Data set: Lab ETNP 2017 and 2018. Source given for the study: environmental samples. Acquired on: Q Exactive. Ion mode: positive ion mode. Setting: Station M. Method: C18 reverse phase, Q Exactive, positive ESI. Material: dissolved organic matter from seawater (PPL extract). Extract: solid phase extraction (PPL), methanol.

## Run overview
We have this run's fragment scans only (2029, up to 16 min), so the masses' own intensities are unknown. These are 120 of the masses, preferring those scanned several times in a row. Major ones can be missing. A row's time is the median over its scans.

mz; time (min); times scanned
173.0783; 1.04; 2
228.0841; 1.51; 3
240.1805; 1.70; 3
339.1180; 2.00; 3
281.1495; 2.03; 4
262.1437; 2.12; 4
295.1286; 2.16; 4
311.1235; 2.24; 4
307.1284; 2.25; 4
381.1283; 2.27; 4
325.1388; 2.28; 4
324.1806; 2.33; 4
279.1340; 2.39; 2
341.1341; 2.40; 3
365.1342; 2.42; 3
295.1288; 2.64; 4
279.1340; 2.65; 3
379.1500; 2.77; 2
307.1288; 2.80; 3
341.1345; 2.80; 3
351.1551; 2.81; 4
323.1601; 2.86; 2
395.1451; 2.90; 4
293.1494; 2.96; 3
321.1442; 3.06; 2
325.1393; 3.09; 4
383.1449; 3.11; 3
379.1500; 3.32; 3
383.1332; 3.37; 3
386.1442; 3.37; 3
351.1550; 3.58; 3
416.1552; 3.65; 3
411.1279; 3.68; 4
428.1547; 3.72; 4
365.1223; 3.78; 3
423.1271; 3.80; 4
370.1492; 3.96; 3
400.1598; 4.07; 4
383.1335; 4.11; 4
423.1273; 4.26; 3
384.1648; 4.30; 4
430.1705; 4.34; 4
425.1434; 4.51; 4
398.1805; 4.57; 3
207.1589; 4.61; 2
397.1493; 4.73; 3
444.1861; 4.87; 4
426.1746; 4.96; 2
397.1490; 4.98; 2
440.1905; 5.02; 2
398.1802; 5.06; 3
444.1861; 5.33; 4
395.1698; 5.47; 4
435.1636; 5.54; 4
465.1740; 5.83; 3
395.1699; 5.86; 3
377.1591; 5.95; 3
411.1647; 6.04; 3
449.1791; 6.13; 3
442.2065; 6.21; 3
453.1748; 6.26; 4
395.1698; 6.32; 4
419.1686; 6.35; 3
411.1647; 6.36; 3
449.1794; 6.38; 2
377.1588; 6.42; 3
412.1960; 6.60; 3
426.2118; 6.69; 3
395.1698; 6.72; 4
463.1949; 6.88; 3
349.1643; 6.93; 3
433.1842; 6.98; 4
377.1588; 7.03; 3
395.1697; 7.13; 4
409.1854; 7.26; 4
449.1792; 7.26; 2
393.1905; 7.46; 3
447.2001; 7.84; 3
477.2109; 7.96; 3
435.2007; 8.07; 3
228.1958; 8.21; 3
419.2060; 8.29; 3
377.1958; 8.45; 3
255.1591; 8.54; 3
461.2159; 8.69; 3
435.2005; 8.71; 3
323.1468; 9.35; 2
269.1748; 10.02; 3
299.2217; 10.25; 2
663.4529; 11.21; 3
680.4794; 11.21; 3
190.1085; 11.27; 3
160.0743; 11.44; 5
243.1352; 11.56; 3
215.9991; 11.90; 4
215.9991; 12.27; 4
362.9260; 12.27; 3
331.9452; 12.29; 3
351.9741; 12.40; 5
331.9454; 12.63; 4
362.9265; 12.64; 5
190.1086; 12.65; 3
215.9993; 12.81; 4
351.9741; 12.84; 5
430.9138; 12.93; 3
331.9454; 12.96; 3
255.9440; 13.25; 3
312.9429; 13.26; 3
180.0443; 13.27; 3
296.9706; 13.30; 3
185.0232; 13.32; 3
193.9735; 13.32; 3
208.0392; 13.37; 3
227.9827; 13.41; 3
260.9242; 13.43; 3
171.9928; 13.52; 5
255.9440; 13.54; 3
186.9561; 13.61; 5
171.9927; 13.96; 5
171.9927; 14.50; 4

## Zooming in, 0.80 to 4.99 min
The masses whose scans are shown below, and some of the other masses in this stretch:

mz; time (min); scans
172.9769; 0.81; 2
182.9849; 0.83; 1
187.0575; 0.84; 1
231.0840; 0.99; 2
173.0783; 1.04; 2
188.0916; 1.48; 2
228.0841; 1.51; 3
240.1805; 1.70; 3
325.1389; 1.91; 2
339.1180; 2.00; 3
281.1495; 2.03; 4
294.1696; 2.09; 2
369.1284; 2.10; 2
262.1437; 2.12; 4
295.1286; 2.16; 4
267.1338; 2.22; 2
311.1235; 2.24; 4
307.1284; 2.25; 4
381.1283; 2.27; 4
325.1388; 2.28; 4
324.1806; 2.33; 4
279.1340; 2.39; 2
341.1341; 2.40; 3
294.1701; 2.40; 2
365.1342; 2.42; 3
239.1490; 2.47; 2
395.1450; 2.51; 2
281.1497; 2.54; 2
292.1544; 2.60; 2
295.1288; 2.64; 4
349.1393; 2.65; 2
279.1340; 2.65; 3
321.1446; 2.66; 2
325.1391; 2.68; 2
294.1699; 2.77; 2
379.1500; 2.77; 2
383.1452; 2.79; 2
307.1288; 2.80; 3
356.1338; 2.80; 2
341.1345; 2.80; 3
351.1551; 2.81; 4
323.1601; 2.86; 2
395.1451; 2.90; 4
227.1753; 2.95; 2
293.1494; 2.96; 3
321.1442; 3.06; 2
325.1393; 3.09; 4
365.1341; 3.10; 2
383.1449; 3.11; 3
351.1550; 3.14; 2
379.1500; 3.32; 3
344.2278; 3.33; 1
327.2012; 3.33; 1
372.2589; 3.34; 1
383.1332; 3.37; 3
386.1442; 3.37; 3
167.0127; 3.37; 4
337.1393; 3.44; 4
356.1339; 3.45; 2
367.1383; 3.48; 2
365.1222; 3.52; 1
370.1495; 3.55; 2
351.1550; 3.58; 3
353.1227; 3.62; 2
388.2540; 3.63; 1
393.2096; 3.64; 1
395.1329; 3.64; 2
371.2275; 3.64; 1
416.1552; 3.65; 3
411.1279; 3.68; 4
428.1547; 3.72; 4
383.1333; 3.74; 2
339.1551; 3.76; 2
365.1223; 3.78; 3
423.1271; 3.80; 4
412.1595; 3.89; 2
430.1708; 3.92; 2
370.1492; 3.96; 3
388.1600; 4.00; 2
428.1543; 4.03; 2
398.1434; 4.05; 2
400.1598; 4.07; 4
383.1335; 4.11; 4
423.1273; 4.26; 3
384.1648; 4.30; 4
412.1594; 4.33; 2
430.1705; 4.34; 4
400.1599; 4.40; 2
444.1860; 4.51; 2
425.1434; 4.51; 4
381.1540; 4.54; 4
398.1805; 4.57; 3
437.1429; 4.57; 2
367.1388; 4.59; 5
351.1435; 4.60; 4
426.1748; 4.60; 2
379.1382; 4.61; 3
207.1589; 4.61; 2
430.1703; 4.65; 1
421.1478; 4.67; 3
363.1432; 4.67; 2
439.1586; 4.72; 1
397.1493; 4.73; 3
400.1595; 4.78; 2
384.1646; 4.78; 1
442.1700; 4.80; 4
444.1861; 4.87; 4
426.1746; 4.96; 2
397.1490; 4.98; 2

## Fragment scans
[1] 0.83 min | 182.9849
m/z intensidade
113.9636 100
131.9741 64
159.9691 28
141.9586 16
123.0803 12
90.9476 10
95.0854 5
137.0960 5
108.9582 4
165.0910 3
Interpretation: Reads as iron adduct ion (FeC5H7N2O2+). A better scan would help confirm this.

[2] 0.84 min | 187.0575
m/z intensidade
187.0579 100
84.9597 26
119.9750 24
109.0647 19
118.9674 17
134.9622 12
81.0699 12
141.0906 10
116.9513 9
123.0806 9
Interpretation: Reads as inorganic or metal-containing ion.

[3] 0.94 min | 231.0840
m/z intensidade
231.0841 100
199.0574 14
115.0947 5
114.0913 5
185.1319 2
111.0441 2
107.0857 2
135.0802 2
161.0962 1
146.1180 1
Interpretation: Precursor loses CH4O to 199.0574. C8H16NaO6+; most likely C8H16O6 as [M+Na]+. No structure assigned. A better scan would help confirm this.

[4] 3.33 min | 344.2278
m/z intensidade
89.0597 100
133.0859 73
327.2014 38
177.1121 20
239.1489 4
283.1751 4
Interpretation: [M+NH4]+ of C14H30O8: heptaethylene glycol, OCCOCCOCCOCCOCCOCCOCCO. Likely class: Organooxygen compounds.
Structure candidates for C14H30O8 [M+NH4]+, most likely first:
- 96% heptaethylene glycol, OCCOCCOCCOCCOCCOCCOCCO
- 4% other

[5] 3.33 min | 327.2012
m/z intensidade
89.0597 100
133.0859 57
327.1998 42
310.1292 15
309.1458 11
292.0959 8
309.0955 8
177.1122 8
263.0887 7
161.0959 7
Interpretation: Appears at about the same time as scan 4, and together they fit one molecule, C14H30O8, as [M+NH4]+ there and [M+H]+ here. Tentatively heptaethylene glycol, OCCOCCOCCOCCOCCOCCOCCO or a related isomer (C14H30O8, [M+H]+).
Structure candidates for C14H30O8 [M+H]+, most likely first:
- 14% heptaethylene glycol, OCCOCCOCCOCCOCCOCCOCCO
- 86% other

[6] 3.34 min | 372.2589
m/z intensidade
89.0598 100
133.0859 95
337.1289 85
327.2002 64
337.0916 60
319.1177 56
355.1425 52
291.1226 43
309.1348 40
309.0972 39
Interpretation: Precursor loses C2H7N to 327.2002. Ion formula probably C16H38NO8+. A better scan would help confirm this. Much of the strong signal is not assigned to this ion.

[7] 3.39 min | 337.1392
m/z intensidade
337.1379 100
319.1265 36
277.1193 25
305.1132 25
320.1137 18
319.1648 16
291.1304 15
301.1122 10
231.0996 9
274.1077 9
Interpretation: Precursor loses NH3 to 320.1137, CH4O to 305.1132, C2H4O2 to 277.1193. Ion formula C16H21N2O6+; adduct and structure open.

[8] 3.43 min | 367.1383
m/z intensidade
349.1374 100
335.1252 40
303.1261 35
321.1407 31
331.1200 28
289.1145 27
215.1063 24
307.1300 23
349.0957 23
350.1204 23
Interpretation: No confident formula. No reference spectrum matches.

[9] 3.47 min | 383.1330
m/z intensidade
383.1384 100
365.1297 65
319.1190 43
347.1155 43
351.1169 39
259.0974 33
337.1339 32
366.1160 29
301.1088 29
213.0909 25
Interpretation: No confident formula. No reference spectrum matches.

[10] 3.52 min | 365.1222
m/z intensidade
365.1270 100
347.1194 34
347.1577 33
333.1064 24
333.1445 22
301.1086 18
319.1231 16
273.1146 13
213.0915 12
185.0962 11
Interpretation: Reads as calcium adduct ion (CaC16H25N2O3S+).

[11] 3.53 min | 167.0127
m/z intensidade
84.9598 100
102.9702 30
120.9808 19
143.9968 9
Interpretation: Reads as inorganic or metal-containing ion.

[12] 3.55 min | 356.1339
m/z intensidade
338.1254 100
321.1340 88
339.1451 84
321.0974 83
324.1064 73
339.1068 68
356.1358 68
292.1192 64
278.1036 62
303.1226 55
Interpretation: Precursor loses NH3 to 339.1068, H2O + NH3 to 321.0974, CH2O2 + H2O to 292.1192. Ion formula C16H22NO8+; adduct and structure open.

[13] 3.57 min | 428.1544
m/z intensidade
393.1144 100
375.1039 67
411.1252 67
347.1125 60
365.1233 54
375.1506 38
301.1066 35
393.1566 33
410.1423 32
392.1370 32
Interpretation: Ion formula C19H26NO10+; adduct and structure open.

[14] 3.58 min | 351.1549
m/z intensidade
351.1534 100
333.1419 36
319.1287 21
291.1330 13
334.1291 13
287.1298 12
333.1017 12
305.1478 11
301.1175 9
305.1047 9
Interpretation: Precursor loses NH3 to 334.1291, CH4O to 319.1287, C2H4O2 to 291.1330. Ion formula probably C17H23N2O6+. A better scan would help confirm this.
Structure candidates for C17H22N2O6 [M+H]+, most likely first:
- 15% NC1C2C(CC(=O)O)OCC=C3CN4CCC1(C(=O)C(=O)O)C4CC32
- 85% other

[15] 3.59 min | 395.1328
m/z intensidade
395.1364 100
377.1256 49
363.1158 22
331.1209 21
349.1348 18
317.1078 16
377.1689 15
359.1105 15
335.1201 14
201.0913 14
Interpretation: No confident formula. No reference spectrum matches.

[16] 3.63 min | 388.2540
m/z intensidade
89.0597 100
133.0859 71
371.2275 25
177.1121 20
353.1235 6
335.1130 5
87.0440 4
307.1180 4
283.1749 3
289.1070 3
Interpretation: Precursor loses NH3 to 371.2275. [M+NH4]+ of C16H34O9, probably Octaethylene glycol, OCCOCCOCCOCCOCCOCCOCCOCCO. Likely class: Organooxygen compounds.
Structure candidates for C16H34O9 [M+NH4]+, most likely first:
- 89% Octaethylene glycol, OCCOCCOCCOCCOCCOCCOCCOCCO
- 11% other

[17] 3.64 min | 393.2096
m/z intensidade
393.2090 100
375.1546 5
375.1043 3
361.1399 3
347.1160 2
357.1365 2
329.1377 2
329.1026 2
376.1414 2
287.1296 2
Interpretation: Elutes with scan 16, and together they fit one molecule, C16H34O9, as [M+NH4]+ there and [M+Na]+ here. That would make the ion C16H34NaO9+.

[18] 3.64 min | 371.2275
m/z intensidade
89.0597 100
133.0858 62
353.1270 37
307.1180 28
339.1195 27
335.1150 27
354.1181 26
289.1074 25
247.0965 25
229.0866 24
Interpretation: Comes out with scan 16, and together they fit one molecule, C16H34O9, as [M+NH4]+ there and [M+H]+ here. The ion is then C16H35O9+.

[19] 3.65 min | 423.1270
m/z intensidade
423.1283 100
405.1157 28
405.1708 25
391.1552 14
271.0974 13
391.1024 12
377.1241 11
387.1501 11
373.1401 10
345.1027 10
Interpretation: Precursor loses H2O to 405.1157, HCl to 387.1501. No confident formula. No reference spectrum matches.

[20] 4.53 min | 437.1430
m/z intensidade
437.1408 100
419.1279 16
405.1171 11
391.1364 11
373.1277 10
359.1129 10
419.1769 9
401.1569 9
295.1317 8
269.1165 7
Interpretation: Precursor loses CH4O to 405.1171, CH2O2 + H2O to 373.1277. Ion formula probably C19H26NaO10+. This ion alone may not settle the call.

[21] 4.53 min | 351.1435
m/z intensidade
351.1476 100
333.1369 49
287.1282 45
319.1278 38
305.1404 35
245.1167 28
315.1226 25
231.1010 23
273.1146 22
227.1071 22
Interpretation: Precursor loses 2 H2O to 315.1226, CH2O2 + H2O to 287.1282. No confident formula. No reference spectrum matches.

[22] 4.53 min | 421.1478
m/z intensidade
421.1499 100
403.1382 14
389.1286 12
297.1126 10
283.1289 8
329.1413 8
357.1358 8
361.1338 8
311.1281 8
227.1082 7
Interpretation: Precursor loses H2O to 403.1382. Ion formula probably C21H25O9+. A better scan would help confirm this.

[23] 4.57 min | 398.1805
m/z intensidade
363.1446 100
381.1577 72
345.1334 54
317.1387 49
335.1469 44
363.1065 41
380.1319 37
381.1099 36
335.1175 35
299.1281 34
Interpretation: Precursor loses H2O + NH3 to 363.1446. Ion formula C19H28NO8+; adduct and structure open.

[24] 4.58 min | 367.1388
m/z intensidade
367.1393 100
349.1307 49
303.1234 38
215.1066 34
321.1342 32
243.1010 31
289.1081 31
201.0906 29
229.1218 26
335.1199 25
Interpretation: Precursor loses CH2O2 to 321.1342, CH2O2 + H2O to 303.1234. C18H23O8+; most likely C18H22O8 as [M+H]+. No structure assigned.

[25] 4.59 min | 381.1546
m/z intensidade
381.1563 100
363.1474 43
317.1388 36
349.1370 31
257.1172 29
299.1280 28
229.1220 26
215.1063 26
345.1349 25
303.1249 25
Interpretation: Precursor loses CH2O2 + H2O to 317.1388. C19H25O8+; most likely C19H24O8 as [M+H]+. No structure assigned.

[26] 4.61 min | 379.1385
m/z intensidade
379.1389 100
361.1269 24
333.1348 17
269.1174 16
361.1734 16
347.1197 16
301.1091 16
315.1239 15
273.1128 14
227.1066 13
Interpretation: Ion formula C19H23O8+; adduct and structure open.

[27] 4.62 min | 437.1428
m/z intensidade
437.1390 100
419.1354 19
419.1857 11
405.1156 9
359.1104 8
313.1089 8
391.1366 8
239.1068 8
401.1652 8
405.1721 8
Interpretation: Precursor loses CH2O2 to 391.1366. No confident formula. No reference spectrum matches.

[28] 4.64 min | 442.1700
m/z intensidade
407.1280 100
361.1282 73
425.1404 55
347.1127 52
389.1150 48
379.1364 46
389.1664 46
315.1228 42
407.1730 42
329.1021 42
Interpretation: C20H28NO10+; most likely C20H24O10 as [M+NH4]+. No structure assigned.

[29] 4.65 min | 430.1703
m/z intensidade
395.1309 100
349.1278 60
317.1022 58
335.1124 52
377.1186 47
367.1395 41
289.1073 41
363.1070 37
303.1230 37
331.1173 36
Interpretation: C19H28NO10+; most likely C19H24O10 as [M+NH4]+. No structure assigned.

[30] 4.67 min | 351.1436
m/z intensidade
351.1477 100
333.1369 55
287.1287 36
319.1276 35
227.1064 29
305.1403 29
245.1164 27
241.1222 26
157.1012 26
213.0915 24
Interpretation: Precursor loses CH2O2 + H2O to 287.1287. Fragments with one fitting formula: 157.1012 C12H13+. No confident formula. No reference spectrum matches.

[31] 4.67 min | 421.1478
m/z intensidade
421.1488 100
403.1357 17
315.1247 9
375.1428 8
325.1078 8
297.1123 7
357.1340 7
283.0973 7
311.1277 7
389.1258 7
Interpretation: Precursor loses CH2O2 to 375.1428. Ion formula probably C21H25O9+. A better scan would help confirm this.

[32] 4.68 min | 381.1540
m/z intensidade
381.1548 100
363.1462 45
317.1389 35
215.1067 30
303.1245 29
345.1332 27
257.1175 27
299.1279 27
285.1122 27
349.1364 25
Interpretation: Precursor loses 2 H2O to 345.1332, CH2O2 + H2O to 317.1389. C19H25O8+; most likely C19H24O8 as [M+H]+. No structure assigned.

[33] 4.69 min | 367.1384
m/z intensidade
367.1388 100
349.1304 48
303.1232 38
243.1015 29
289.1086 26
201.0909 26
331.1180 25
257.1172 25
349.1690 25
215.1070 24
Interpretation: Precursor loses 2 H2O to 331.1180, CH2O2 + H2O to 303.1232. C18H23O8+; most likely C18H22O8 as [M+H]+. No structure assigned.

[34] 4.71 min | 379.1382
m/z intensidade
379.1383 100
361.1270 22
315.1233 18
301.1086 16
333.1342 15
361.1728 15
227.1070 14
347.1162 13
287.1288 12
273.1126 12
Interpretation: Precursor loses H2O to 361.1270, CH2O2 + H2O to 315.1233. Ion formula C19H23O8+; adduct and structure open.

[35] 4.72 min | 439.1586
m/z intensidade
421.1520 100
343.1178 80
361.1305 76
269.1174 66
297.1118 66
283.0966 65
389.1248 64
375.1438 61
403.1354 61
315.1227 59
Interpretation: Reads as metal adduct ion.

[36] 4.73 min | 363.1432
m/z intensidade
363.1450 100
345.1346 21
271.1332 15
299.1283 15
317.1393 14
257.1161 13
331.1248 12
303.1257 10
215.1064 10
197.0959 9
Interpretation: Precursor loses CH2O2 + H2O to 299.1283. Ion formula C19H23O7+; adduct and structure open. May be an in-source fragment.

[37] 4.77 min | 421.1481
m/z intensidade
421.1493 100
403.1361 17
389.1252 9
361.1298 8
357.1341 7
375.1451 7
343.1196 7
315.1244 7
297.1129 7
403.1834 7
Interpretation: Ion formula C21H25O9+; adduct and structure open. A better scan would help confirm this.

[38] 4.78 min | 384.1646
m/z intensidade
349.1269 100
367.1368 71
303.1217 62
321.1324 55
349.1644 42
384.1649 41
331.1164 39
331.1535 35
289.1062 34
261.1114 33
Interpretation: Precursor loses H2O + NH3 to 349.1269. C18H26NO8+; most likely C18H22O8 as [M+NH4]+. No structure assigned.

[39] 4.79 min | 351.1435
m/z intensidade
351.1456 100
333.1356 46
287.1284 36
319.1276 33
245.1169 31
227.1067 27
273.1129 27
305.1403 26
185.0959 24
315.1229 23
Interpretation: Precursor loses 2 H2O to 315.1229, CH2O2 + H2O to 287.1284. C18H23O7+; most likely C18H22O7 as [M+H]+. No structure assigned.

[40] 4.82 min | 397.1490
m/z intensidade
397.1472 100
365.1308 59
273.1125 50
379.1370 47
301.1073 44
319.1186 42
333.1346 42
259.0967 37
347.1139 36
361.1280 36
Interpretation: Precursor loses 2 H2O to 361.1280. C19H25O9+; most likely C19H24O9 as [M+H]+. No structure assigned.

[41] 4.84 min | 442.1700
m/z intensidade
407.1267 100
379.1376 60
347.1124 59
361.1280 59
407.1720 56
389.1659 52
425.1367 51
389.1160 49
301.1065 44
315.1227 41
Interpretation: Ion formula C20H28NO10+; adduct and structure open.

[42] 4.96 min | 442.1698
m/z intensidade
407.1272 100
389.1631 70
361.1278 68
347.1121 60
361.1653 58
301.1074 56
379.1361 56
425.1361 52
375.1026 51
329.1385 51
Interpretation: C20H28NO10+; most likely C20H24O10 as [M+NH4]+. No structure assigned.

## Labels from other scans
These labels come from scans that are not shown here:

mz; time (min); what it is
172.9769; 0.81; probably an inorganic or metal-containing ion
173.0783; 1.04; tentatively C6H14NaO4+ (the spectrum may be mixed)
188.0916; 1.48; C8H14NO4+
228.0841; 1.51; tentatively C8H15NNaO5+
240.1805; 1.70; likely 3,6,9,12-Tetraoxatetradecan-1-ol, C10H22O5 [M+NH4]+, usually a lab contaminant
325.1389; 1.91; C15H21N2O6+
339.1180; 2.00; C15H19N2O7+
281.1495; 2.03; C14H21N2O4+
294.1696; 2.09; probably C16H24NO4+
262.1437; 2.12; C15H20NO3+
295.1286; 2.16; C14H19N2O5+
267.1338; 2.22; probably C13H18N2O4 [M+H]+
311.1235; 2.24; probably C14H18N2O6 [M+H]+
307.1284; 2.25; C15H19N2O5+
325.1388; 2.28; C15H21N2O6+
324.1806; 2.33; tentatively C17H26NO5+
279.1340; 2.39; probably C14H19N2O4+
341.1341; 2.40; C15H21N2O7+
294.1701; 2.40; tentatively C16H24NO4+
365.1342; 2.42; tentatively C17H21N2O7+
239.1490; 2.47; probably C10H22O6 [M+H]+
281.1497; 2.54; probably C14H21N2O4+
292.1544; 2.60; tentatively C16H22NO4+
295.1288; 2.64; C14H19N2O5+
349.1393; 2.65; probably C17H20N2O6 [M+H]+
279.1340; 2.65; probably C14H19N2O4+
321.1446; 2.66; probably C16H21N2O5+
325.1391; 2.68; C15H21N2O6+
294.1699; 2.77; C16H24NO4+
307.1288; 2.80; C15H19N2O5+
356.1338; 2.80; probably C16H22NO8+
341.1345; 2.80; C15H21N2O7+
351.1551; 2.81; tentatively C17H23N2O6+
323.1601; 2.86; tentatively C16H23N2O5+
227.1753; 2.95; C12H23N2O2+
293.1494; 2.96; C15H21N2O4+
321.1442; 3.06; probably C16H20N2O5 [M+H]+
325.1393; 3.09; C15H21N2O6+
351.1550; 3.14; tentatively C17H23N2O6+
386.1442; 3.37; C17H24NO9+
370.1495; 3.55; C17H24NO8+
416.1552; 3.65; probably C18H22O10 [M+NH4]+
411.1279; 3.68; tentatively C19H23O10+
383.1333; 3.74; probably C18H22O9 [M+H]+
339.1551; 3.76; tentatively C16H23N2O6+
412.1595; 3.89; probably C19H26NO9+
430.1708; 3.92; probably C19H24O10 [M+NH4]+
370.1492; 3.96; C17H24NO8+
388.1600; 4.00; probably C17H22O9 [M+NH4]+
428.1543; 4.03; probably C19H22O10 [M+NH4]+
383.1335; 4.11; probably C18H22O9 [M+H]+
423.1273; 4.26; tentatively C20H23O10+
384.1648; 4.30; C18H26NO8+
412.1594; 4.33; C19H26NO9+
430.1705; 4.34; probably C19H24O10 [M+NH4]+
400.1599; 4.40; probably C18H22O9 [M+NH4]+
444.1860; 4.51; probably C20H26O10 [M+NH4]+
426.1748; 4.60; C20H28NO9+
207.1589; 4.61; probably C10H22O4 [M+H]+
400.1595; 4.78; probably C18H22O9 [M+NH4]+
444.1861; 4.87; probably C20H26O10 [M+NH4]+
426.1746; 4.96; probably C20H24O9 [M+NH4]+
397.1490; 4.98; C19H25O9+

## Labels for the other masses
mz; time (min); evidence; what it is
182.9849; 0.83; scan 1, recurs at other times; probably an iron adduct ion (perhaps background, or a peak's tail)
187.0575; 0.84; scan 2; probably an inorganic or metal-containing ion
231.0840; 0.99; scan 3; probably C8H16O6 [M+Na]+
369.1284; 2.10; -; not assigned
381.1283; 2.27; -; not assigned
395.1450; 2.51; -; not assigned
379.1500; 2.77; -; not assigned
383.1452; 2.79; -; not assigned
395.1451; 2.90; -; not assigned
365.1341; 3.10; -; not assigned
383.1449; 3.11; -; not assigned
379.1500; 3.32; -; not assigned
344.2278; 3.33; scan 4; heptaethylene glycol, C14H30O8 [M+NH4]+, usually a lab contaminant
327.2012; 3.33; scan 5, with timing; probably [M+H]+ of the molecule that gives 344.2278 (heptaethylene glycol), usually a lab contaminant
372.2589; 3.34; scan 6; tentatively C16H38NO8+ (the spectrum may be mixed)
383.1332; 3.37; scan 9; not assigned
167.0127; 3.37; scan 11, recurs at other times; probably an inorganic or metal-containing ion (perhaps background, or a peak's tail)
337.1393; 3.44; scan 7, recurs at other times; C16H21N2O6+ (perhaps background, or a peak's tail)
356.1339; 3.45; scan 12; probably C16H22NO8+
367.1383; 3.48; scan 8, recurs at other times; not assigned (perhaps background, or a peak's tail)
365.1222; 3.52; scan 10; probably a calcium adduct ion
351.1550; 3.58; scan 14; tentatively C17H23N2O6+
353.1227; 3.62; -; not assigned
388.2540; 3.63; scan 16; likely Octaethylene glycol, C16H34O9 [M+NH4]+, usually a lab contaminant
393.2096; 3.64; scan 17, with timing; probably [M+Na]+ of the molecule that gives 388.2540 (likely Octaethylene glycol), usually a lab contaminant
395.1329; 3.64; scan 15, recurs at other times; not assigned (perhaps background, or a peak's tail)
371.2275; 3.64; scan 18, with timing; probably [M+H]+ of the molecule that gives 388.2540 (likely Octaethylene glycol), usually a lab contaminant
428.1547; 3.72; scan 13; probably C19H26NO10+
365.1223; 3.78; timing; probably [M+H-H2O]+ of the molecule that gives 383.1333 (C18H22O9)
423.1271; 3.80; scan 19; not assigned
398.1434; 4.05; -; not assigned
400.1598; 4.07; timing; probably [M+NH4]+ of the molecule that gives 383.1335 (C18H22O9)
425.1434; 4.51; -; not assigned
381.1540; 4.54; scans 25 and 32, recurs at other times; probably C19H24O8 [M+H]+ (perhaps background, or a peak's tail)
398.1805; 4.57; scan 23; probably C19H28NO8+
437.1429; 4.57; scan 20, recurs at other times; tentatively C19H26NaO10+ (perhaps background, or a peak's tail)
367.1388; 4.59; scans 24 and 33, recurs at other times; probably C18H22O8 [M+H]+ (perhaps background, or a peak's tail)
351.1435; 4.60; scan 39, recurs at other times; probably C18H22O7 [M+H]+ (perhaps background, or a peak's tail)
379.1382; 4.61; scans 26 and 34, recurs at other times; C19H23O8+ (perhaps background, or a peak's tail)
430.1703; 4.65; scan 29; probably C19H24O10 [M+NH4]+
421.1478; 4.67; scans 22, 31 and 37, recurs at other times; tentatively C21H25O9+ (perhaps background, or a peak's tail)
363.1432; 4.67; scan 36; C19H23O7+
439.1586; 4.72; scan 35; probably a metal adduct ion
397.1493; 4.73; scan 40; probably C19H24O9 [M+H]+
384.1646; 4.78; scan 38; probably C18H22O8 [M+NH4]+
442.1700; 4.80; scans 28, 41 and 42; probably C20H24O10 [M+NH4]+

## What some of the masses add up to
- At 3.33 min, 2 masses probably come from one molecule, heptaethylene glycol (C14H30O8), usually a lab contaminant: 344.2278 [M+NH4]+ and 327.2012 [M+H]+.
- At 3.63 min, 3 masses probably come from one molecule, likely Octaethylene glycol (C16H34O9), usually a lab contaminant: 388.2540 [M+NH4]+, 371.2275 [M+H]+ and 393.2096 [M+Na]+.
- At 3.74 min, 2 masses probably come from one molecule, C18H22O9: 383.1333 [M+H]+ and 365.1223 [M+H-H2O]+.
- At 4.11 min, 2 masses probably come from one molecule, C18H22O9: 383.1335 [M+H]+ and 400.1598 [M+NH4]+.